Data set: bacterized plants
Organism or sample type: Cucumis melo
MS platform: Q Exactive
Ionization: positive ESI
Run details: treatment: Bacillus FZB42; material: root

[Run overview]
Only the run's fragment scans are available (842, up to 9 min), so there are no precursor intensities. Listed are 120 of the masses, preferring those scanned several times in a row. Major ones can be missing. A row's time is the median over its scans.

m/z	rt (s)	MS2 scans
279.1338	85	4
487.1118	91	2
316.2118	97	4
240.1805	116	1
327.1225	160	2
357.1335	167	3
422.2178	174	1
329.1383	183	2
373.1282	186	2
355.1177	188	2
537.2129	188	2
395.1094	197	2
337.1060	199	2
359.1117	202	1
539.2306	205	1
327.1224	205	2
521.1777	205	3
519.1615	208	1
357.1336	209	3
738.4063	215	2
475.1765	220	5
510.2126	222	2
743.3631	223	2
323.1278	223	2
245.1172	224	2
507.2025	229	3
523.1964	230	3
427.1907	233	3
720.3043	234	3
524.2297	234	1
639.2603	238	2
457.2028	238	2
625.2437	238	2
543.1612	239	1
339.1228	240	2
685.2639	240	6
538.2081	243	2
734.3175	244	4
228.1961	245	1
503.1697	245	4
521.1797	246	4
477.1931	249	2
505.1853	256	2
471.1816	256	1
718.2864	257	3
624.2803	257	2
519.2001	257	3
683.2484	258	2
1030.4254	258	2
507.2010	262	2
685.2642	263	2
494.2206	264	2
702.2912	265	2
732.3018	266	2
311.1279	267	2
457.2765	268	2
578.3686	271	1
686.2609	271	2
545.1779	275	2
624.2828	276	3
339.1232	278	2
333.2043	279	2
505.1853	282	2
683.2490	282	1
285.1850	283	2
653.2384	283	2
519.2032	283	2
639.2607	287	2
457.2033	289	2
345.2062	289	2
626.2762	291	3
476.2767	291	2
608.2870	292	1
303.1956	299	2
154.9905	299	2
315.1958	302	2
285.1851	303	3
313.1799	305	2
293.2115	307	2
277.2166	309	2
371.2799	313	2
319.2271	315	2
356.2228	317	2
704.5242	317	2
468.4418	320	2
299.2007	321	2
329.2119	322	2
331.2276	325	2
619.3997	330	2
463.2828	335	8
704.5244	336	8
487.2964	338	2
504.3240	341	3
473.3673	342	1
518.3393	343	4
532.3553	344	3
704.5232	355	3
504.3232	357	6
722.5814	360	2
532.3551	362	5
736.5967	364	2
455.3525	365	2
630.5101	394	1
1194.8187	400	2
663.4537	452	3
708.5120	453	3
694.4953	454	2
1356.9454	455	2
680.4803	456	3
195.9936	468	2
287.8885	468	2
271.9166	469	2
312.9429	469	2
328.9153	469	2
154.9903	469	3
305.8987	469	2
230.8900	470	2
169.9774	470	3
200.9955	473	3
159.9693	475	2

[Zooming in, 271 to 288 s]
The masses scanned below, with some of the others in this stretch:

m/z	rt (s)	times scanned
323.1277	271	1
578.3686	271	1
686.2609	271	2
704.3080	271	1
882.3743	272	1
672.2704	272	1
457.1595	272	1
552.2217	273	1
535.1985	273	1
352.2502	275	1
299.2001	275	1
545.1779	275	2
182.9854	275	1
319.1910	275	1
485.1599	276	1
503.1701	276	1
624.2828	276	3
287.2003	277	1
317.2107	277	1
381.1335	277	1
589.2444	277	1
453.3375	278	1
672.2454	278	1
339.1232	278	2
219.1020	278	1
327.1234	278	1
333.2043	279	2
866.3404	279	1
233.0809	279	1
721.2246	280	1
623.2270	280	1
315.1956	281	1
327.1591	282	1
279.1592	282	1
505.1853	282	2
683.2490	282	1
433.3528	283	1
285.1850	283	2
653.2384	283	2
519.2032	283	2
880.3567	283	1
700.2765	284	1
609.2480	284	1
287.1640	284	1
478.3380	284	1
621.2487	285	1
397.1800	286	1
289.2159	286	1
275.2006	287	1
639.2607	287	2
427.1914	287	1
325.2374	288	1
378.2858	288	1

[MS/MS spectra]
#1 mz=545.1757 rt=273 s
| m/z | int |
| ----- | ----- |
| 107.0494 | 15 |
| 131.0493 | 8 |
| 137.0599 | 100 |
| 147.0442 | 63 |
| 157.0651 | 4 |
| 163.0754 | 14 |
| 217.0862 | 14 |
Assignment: By mass alone: 107.0494 C7H7O+. Ranked ion formulas (unconfirmed): C17H37O17S+ 0.50; C38H25O4+ 0.45.

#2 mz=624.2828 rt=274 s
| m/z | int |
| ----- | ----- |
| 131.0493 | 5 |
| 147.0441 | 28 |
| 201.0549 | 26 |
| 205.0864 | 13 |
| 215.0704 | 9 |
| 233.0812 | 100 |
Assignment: Ranked ion formulas (unconfirmed): C34H42NO10+ 0.14.

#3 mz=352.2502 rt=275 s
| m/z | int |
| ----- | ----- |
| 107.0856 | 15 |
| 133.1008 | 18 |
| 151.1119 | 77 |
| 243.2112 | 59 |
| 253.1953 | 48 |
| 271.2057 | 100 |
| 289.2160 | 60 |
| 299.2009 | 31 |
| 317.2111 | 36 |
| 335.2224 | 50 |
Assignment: Likely formula C20H30O4 ([M+NH4]+, ion C20H34NO4+).
Assigned peaks:
  335.2224 C20H31O4+ (NH3 lost)
  317.2111 C20H29O3+ (H2O + NH3 lost)
  299.2009 C20H27O2+ (2 H2O + NH3 lost)
  289.2160 C19H29O2+ (CH5NO2 lost)
  271.2057 C19H27O+
  253.1953 C19H25+
  243.2112 C18H27+
  151.1119 C10H15O+
  133.1008 C10H13+
  107.0856 C8H11+

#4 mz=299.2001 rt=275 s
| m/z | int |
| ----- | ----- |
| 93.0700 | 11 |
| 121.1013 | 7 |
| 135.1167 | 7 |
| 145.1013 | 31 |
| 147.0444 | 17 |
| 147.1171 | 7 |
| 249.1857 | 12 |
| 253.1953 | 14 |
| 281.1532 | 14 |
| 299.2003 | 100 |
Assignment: The ion is C20H27O2+.
Assigned peaks:
  299.2003 C20H27O2+ (precursor)
  253.1953 C19H25+ (CH2O2 lost)
  249.1857 C16H25O2+ (C4H2 lost)
  147.1171 C11H15+
  147.0444 C9H7O2+
  145.1013 C11H13+
  135.1167 C10H15+
  121.1013 C9H13+
  93.0700 C7H9+

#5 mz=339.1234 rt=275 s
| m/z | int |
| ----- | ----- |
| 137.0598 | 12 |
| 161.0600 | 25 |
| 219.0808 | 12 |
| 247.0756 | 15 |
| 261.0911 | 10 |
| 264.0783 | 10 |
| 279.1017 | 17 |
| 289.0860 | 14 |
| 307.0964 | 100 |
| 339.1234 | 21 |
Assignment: The ion is C20H19O5+.
Assigned peaks:
  339.1234 C20H19O5+ (precursor)
  307.0964 C19H15O4+ (CH4O lost)
  289.0860 C19H13O3+
  279.1017 C18H15O3+ (C2H4O2 lost)
  264.0783 C17H12O3+•
  261.0911 C18H13O2+ (C2H6O3 lost)
  247.0756 C17H11O2+ (C3H8O3 lost)
  219.0808 C16H11O+
  161.0600 C10H9O2+
  137.0598 C8H9O2+

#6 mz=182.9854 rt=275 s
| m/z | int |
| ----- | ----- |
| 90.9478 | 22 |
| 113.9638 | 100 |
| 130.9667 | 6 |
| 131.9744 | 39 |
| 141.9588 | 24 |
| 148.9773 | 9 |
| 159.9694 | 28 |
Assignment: Likely iron adduct ion: FeC5H7N2O2+.

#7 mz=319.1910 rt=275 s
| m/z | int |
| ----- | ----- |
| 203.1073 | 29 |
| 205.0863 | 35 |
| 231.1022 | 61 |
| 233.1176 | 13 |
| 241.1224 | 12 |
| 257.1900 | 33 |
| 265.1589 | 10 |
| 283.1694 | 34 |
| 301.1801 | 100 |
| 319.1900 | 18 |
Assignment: Likely formula C19H26O4 ([M+H]+, ion C19H27O4+).
Assigned peaks:
  319.1900 C19H27O4+ (precursor)
  301.1801 C19H25O3+ (H2O lost)
  283.1694 C19H23O2+ (2 H2O lost)
  265.1589 C19H21O+ (3 H2O lost)
  257.1900 C18H25O+ (CH2O3 lost)
  241.1224 C16H17O2+
  233.1176 C14H17O3+ (C5H10O lost)
  231.1022 C14H15O3+ (C5H12O lost)
  205.0863 C12H13O3+
  203.1073 C13H15O2+

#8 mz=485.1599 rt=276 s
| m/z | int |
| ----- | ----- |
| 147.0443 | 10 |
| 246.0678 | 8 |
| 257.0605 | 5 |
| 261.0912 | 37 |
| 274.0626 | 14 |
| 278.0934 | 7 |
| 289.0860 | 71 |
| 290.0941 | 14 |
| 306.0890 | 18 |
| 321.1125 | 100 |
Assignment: Likely formula C29H24O7 ([M+H]+, ion C29H25O7+).
Candidates for C29H26O8 [M+H-H2O]+, with the chance of each:
  0.16 COc1cc(C2Oc3c(OC)cc(C=CC=O)cc3C2COC(=O)C=Cc2ccc(O)cc2)ccc1O
  0.84 not listed
Assigned peaks:
  321.1125 C20H17O4+
  306.0890 C19H14O4+•
  290.0941 C19H14O3+•
  289.0860 C19H13O3+
  274.0626 C18H10O3+•
  261.0912 C18H13O2+
  147.0443 C9H7O2+

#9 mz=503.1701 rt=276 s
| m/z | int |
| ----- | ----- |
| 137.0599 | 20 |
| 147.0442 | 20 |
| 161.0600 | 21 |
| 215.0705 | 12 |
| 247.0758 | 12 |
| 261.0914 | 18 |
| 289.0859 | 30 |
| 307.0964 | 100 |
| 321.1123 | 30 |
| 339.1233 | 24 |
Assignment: Likely formula C29H26O8 ([M+H]+, ion C29H27O8+).
Candidates for C29H26O8 [M+H]+, with the chance of each:
  0.47 COc1cc(C2Oc3c(OC)cc(C=CC=O)cc3C2COC(=O)C=Cc2ccc(O)cc2)ccc1O
  0.53 not listed
Assigned peaks:
  339.1233 C20H19O5+
  321.1123 C20H17O4+
  307.0964 C19H15O4+
  289.0859 C19H13O3+
  261.0914 C18H13O2+
  247.0758 C17H11O2+
  215.0705 C13H11O3+
  161.0600 C10H9O2+
  147.0442 C9H7O2+
  137.0599 C8H9O2+

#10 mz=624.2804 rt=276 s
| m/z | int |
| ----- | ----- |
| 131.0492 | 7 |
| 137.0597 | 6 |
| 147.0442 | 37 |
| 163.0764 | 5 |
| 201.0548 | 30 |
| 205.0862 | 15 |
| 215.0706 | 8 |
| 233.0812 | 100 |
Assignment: Ranked ion formulas (unconfirmed): C34H42NO10+ 0.51; C27H47NO13P+ 0.13. Assuming C34H42NO10+: fragments: 233.0812 C13H13O4+, 215.0706 C13H11O3+, 205.0862 C12H13O3+, 201.0548 C12H9O3+, 163.0764 C10H11O2+, 147.0442 C9H7O2+, 137.0597 C8H9O2+, 131.0492 C9H7O+.

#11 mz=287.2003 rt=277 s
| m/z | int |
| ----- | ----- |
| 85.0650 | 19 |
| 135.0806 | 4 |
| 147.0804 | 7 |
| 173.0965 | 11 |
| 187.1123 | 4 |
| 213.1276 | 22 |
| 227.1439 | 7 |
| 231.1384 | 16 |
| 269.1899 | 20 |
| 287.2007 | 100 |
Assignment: The ion is C19H27O2+.
Assigned peaks:
  287.2007 C19H27O2+ (precursor)
  269.1899 C19H25O+ (H2O lost)
  231.1384 C15H19O2+ (C4H8 lost)
  227.1439 C16H19O+ (C3H8O lost)
  213.1276 C15H17O+ (C4H10O lost)
  187.1123 C13H15O+
  173.0965 C12H13O+
  147.0804 C10H11O+
  135.0806 C9H11O+
  85.0650 C5H9O+

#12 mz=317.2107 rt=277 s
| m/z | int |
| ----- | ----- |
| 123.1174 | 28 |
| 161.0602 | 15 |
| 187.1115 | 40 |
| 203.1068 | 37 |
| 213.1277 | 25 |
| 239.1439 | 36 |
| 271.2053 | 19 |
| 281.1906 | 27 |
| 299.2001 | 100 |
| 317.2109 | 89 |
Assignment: The ion is C20H29O3+.
Assigned peaks:
  317.2109 C20H29O3+ (precursor)
  299.2001 C20H27O2+ (H2O lost)
  281.1906 C20H25O+ (2 H2O lost)
  271.2053 C19H27O+ (CH2O2 lost)
  239.1439 C17H19O+
  213.1277 C15H17O+
  203.1068 C13H15O2+
  187.1115 C13H15O+
  161.0602 C10H9O2+
  123.1174 C9H15+

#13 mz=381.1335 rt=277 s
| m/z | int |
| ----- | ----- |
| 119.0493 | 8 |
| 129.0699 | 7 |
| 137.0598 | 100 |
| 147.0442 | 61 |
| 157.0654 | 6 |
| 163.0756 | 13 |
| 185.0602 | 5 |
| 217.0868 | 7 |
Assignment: Precursor ion composition C22H21O6+; no structure assigned.
Assigned peaks:
  217.0868 C13H13O3+
  185.0602 C12H9O2+
  163.0756 C10H11O2+
  157.0654 C11H9O+
  147.0442 C9H7O2+
  137.0598 C8H9O2+
  129.0699 C10H9+
  119.0493 C8H7O+

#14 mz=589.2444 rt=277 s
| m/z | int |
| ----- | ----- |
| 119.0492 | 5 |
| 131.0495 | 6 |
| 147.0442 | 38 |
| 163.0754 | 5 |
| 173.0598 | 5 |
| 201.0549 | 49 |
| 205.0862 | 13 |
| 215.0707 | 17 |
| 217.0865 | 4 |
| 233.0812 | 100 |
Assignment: Ranked ion formulas (unconfirmed): C34H37O9+ 0.59. The first would be C34H36O9 as [M+H]+. Assuming C34H37O9+: fragments: 233.0812 C13H13O4+, 217.0865 C13H13O3+, 215.0707 C13H11O3+, 205.0862 C12H13O3+, 201.0549 C12H9O3+, 173.0598 C11H9O2+, 163.0754 C10H11O2+, 147.0442 C9H7O2+, 131.0495 C9H7O+, 119.0492 C8H7O+.

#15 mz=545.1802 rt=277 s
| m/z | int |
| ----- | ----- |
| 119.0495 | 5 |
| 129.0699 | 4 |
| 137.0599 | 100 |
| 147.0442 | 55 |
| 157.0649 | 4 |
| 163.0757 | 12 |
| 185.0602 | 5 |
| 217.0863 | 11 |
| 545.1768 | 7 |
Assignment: Ranked ion formulas (unconfirmed): C31H29O9+ 0.46; C23H33N2O11S+ 0.08.

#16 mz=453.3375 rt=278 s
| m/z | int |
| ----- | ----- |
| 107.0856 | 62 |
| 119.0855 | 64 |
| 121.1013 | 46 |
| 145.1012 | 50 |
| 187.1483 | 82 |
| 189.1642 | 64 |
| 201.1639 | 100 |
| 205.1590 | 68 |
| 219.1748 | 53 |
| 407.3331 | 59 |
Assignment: The ion is C30H45O3+. Class: Prenol lipids.
Assigned peaks:
  407.3331 C29H43O+ (CH2O2 lost)
  219.1748 C15H23O+
  205.1590 C14H21O+
  201.1639 C15H21+
  189.1642 C14H21+
  187.1483 C14H19+
  145.1012 C11H13+
  121.1013 C9H13+
  119.0855 C9H11+
  107.0856 C8H11+

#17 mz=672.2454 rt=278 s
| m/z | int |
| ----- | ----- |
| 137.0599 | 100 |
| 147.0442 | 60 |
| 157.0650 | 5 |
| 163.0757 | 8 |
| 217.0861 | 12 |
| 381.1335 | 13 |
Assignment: Ranked ion formulas (unconfirmed): C37H38NO11+ 0.44.

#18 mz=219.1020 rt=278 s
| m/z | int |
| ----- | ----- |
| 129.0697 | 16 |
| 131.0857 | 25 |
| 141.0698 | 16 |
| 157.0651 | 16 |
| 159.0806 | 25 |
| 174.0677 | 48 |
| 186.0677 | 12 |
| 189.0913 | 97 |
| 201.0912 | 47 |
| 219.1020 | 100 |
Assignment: The ion is C13H15O3+.
Assigned peaks:
  219.1020 C13H15O3+ (precursor)
  201.0912 C13H13O2+ (H2O lost)
  189.0913 C12H13O2+ (CH2O lost)
  186.0677 C12H10O2+•
  174.0677 C11H10O2+•
  159.0806 C11H11O+ (C2H4O2 lost)
  157.0651 C11H9O+ (C2H6O2 lost)
  141.0698 C11H9+ (C2H6O3 lost)
  131.0857 C10H11+ (C3H4O3 lost)
  129.0697 C10H9+ (C3H6O3 lost)

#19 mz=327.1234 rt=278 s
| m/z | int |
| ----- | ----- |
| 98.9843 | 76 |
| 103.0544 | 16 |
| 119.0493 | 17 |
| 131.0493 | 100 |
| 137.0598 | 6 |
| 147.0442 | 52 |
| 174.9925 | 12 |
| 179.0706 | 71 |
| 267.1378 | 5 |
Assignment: Best ion formula, uncertain: C19H19O5+.
Candidates for C19H18O5 [M+H]+, with the chance of each:
  0.13 coniferyl p-coumarate, COc1cc(C=CCOC(=O)C=Cc2ccc(O)cc2)ccc1O
  0.05 COc1cc(CC(=O)COC(=O)C=Cc2ccccc2)ccc1O
  0.82 not listed
Assigned peaks:
  179.0706 C10H11O3+
  147.0442 C9H7O2+
  137.0598 C8H9O2+
  131.0493 C9H7O+
  119.0493 C8H7O+
  103.0544 C8H7+

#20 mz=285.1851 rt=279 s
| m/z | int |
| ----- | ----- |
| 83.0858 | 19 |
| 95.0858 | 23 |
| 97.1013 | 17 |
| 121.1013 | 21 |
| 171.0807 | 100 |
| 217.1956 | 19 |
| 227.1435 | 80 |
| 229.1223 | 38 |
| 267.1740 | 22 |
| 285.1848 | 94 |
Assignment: The ion is C19H25O2+.
Assigned peaks:
  285.1848 C19H25O2+ (precursor)
  267.1740 C19H23O+ (H2O lost)
  229.1223 C15H17O2+ (C4H8 lost)
  227.1435 C16H19O+ (C3H6O lost)
  171.0807 C12H11O+
  121.1013 C9H13+
  97.1013 C7H13+
  95.0858 C7H11+
  83.0858 C6H11+

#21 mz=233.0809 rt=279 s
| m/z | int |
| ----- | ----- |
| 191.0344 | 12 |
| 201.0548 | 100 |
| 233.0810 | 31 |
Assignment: The ion is C13H13O4+.
Assigned peaks:
  233.0810 C13H13O4+ (precursor)
  201.0548 C12H9O3+ (CH4O lost)
  191.0344 C10H7O4+ (C3H6 lost)

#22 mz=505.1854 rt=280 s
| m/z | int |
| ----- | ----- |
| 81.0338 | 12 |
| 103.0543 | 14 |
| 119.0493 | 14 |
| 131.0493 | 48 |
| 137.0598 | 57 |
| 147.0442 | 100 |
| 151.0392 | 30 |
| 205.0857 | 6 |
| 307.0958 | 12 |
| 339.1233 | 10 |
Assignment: Best ion formula, uncertain: C29H29O8+.
Assigned peaks:
  339.1233 C20H19O5+
  307.0958 C19H15O4+
  205.0857 C12H13O3+
  151.0392 C8H7O3+
  147.0442 C9H7O2+
  137.0598 C8H9O2+
  131.0493 C9H7O+
  119.0493 C8H7O+
  103.0543 C8H7+
  81.0338 C5H5O+

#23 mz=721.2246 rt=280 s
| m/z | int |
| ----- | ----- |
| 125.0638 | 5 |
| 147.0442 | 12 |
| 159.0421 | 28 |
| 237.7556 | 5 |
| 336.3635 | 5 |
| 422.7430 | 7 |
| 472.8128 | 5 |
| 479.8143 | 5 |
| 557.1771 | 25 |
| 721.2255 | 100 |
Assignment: Best ion formula, uncertain: C39H38NaO12+. This ion alone may not settle the call.
Assigned peaks:
  721.2255 C39H38NaO12+ (precursor)
  557.1771 C30H30NaO9+
  159.0421 C8H8NaO2+
  147.0442 C9H7O2+

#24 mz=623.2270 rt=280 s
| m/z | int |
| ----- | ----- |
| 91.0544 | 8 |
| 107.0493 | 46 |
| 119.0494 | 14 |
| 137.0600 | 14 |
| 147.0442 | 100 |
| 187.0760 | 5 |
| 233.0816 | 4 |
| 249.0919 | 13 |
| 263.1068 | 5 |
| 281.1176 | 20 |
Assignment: By mass alone: 107.0493 C7H7O+, 91.0544 C7H7+. Ranked ion formulas (unconfirmed): C37H35O9+ 0.42; C23H40N2NaO16+ 0.10.

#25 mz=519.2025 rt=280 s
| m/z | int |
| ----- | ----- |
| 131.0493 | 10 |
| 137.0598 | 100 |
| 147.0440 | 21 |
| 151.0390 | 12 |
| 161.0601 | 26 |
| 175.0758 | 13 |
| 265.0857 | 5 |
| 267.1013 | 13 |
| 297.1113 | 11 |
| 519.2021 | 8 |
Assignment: The ion is C30H31O8+.
Assigned peaks:
  519.2021 C30H31O8+ (precursor)
  297.1113 C18H17O4+
  267.1013 C17H15O3+
  265.0857 C17H13O3+
  175.0758 C11H11O2+
  161.0601 C10H9O2+
  151.0390 C8H7O3+
  147.0440 C9H7O2+
  137.0598 C8H9O2+
  131.0493 C9H7O+

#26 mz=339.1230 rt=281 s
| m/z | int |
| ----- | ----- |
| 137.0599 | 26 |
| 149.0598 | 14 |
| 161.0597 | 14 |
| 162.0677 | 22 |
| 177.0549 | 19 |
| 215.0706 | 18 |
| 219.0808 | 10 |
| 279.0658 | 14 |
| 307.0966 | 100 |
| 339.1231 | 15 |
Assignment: The ion is C20H19O5+.
Assigned peaks:
  339.1231 C20H19O5+ (precursor)
  307.0966 C19H15O4+ (CH4O lost)
  279.0658 C17H11O4+ (C3H8O lost)
  219.0808 C16H11O+
  215.0706 C13H11O3+
  177.0549 C10H9O3+
  162.0677 C10H10O2+•
  161.0597 C10H9O2+
  149.0598 C9H9O2+
  137.0599 C8H9O2+

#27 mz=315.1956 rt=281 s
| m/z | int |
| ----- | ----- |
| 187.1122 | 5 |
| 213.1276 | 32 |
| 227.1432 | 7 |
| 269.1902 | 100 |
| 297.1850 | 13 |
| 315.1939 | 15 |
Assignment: The ion is C20H27O3+.
Assigned peaks:
  315.1939 C20H27O3+ (precursor)
  297.1850 C20H25O2+ (H2O lost)
  269.1902 C19H25O+ (CH2O2 lost)
  227.1432 C16H19O+ (C4H8O2 lost)
  213.1276 C15H17O+
  187.1122 C13H15O+

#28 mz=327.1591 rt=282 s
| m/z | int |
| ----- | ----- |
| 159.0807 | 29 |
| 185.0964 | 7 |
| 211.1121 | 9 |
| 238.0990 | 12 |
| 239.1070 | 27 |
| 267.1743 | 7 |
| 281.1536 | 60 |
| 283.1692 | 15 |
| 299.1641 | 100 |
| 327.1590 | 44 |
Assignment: The ion is C20H23O4+.
Assigned peaks:
  327.1590 C20H23O4+ (precursor)
  299.1641 C19H23O3+ (CO lost)
  283.1692 C19H23O2+ (CO2 lost)
  281.1536 C19H21O2+ (CH2O2 lost)
  239.1070 C16H15O2+ (C4H8O2 lost)
  238.0990 C16H14O2+•
  211.1121 C15H15O+
  185.0964 C13H13O+
  159.0807 C11H11O+

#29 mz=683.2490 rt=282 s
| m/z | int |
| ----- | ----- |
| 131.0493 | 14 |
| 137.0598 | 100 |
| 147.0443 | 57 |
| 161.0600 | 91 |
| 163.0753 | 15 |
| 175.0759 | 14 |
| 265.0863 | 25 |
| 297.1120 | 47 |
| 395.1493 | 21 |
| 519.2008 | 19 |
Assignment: Likely formula C39H38O11 ([M+H]+, ion C39H39O11+).
Assigned peaks:
  519.2008 C30H31O8+
  395.1493 C23H23O6+
  297.1120 C18H17O4+
  265.0863 C17H13O3+
  175.0759 C11H11O2+
  163.0753 C10H11O2+
  161.0600 C10H9O2+
  147.0443 C9H7O2+
  137.0598 C8H9O2+
  131.0493 C9H7O+

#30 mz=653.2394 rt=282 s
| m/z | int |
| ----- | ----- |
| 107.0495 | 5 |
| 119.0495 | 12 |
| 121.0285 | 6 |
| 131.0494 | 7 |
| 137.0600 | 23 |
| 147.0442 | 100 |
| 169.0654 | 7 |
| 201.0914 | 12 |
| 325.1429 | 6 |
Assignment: Best ion formula, uncertain: C38H37O10+.
Assigned peaks:
  325.1429 C20H21O4+
  201.0914 C13H13O2+
  169.0654 C12H9O+
  147.0442 C9H7O2+
  137.0600 C8H9O2+
  131.0494 C9H7O+
  121.0285 C7H5O2+
  119.0495 C8H7O+
  107.0495 C7H7O+

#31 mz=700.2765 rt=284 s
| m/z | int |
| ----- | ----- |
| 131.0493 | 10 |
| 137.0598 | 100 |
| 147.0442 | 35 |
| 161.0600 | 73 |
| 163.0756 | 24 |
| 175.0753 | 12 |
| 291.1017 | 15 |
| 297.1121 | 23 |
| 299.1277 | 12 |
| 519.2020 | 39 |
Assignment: Appears at about the same time as scan 29, and together they fit one molecule, C39H38O11, as [M+H]+ there and [M+NH4]+ here. The ion is then C39H42NO11+.
Assigned peaks:
  519.2020 C30H31O8+
  299.1277 C18H19O4+
  297.1121 C18H17O4+
  291.1017 C19H15O3+
  175.0753 C11H11O2+
  163.0756 C10H11O2+
  161.0600 C10H9O2+
  147.0442 C9H7O2+
  137.0598 C8H9O2+
  131.0493 C9H7O+

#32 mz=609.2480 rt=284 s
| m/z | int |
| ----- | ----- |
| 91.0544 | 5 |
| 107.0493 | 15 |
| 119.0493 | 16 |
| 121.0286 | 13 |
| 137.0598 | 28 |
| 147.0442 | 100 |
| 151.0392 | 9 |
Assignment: Ranked ion formulas (unconfirmed): C37H37O8+ 0.52. The first would be C37H36O8 as [M+H]+. Assuming C37H37O8+: assigned ions: 151.0392 C8H7O3+, 147.0442 C9H7O2+, 137.0598 C8H9O2+, 121.0286 C7H5O2+, 119.0493 C8H7O+, 107.0493 C7H7O+, 91.0544 C7H7+.

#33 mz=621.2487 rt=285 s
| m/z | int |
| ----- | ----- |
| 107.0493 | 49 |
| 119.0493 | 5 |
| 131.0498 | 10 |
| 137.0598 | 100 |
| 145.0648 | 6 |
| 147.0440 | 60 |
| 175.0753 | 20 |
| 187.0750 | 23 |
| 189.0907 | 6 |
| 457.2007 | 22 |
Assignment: Ranked ion formulas (unconfirmed): C38H37O8+ 0.51. The first would be C38H36O8 as [M+H]+. Assuming C38H37O8+: peaks explained: 457.2007 C29H29O5+, 189.0907 C12H13O2+, 187.0750 C12H11O2+, 175.0753 C11H11O2+, 147.0440 C9H7O2+, 145.0648 C10H9O+, 137.0598 C8H9O2+, 131.0498 C9H7O+, 119.0493 C8H7O+, 107.0493 C7H7O+.

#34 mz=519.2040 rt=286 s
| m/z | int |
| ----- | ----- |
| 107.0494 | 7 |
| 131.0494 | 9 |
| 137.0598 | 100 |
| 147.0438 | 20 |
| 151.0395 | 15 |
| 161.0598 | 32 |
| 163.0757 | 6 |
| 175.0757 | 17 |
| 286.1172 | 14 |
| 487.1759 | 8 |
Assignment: The ion is C30H31O8+.
Assigned peaks:
  487.1759 C29H27O7+ (CH4O lost)
  175.0757 C11H11O2+
  163.0757 C10H11O2+
  161.0598 C10H9O2+
  151.0395 C8H7O3+
  147.0438 C9H7O2+
  137.0598 C8H9O2+
  131.0494 C9H7O+
  107.0494 C7H7O+

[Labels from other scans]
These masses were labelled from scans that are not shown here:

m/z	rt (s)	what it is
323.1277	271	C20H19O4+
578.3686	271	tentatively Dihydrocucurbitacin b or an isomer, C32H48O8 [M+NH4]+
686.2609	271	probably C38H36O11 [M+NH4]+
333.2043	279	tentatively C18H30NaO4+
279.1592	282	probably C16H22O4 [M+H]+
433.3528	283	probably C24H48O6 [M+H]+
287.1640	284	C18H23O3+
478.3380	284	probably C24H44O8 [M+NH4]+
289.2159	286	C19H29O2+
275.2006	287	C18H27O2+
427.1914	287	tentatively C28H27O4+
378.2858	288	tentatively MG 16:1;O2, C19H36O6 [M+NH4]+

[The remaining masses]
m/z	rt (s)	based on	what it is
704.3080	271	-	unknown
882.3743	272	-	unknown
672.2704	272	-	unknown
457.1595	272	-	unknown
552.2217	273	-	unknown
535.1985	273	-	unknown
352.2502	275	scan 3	probably C20H30O4 [M+NH4]+
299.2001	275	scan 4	C20H27O2+
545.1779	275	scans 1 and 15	unknown
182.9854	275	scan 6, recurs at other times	probably an iron adduct ion (perhaps background, or a peak's tail)
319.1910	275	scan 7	probably C19H26O4 [M+H]+
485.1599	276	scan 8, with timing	probably [M+H-H2O]+ of the molecule that gives 503.1701 (C29H26O8)
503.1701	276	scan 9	probably C29H26O8 [M+H]+
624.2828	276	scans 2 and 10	unknown
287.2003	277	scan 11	C19H27O2+
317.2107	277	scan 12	C20H29O3+
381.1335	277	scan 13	C22H21O6+
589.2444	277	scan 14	unknown
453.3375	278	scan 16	C30H45O3+
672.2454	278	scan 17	unknown
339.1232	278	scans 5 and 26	C20H19O5+
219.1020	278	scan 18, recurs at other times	C13H15O3+ (perhaps background, or a peak's tail)
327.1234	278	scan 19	tentatively C19H19O5+
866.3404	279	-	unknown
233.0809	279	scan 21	C13H13O4+
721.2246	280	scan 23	tentatively C39H38NaO12+
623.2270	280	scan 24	unknown
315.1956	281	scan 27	C20H27O3+
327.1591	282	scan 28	C20H23O4+
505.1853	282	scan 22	tentatively C29H29O8+
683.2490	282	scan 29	probably C39H38O11 [M+H]+
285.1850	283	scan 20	C19H25O2+
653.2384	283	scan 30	tentatively C38H37O10+
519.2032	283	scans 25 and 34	C30H31O8+
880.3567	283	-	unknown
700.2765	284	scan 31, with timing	probably [M+NH4]+ of the molecule that gives 683.2490 (C39H38O11)
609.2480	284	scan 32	unknown
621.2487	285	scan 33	unknown
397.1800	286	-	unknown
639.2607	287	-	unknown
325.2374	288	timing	probably [M+H-2H2O]+ of the molecule that gives 378.2858 (tentatively MG 16:1;O2)

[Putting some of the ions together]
- At 276 s, 2 masses probably come from one molecule, C29H26O8: 503.1701 [M+H]+ and 485.1599 [M+H-H2O]+.
- At 282 s, 2 masses probably come from one molecule, C39H38O11: 683.2490 [M+H]+ and 700.2765 [M+NH4]+.
- At 288 s, 2 masses probably come from one molecule, tentatively MG 16:1;O2 (C19H36O6): 378.2858 [M+NH4]+ and 325.2374 [M+H-2H2O]+.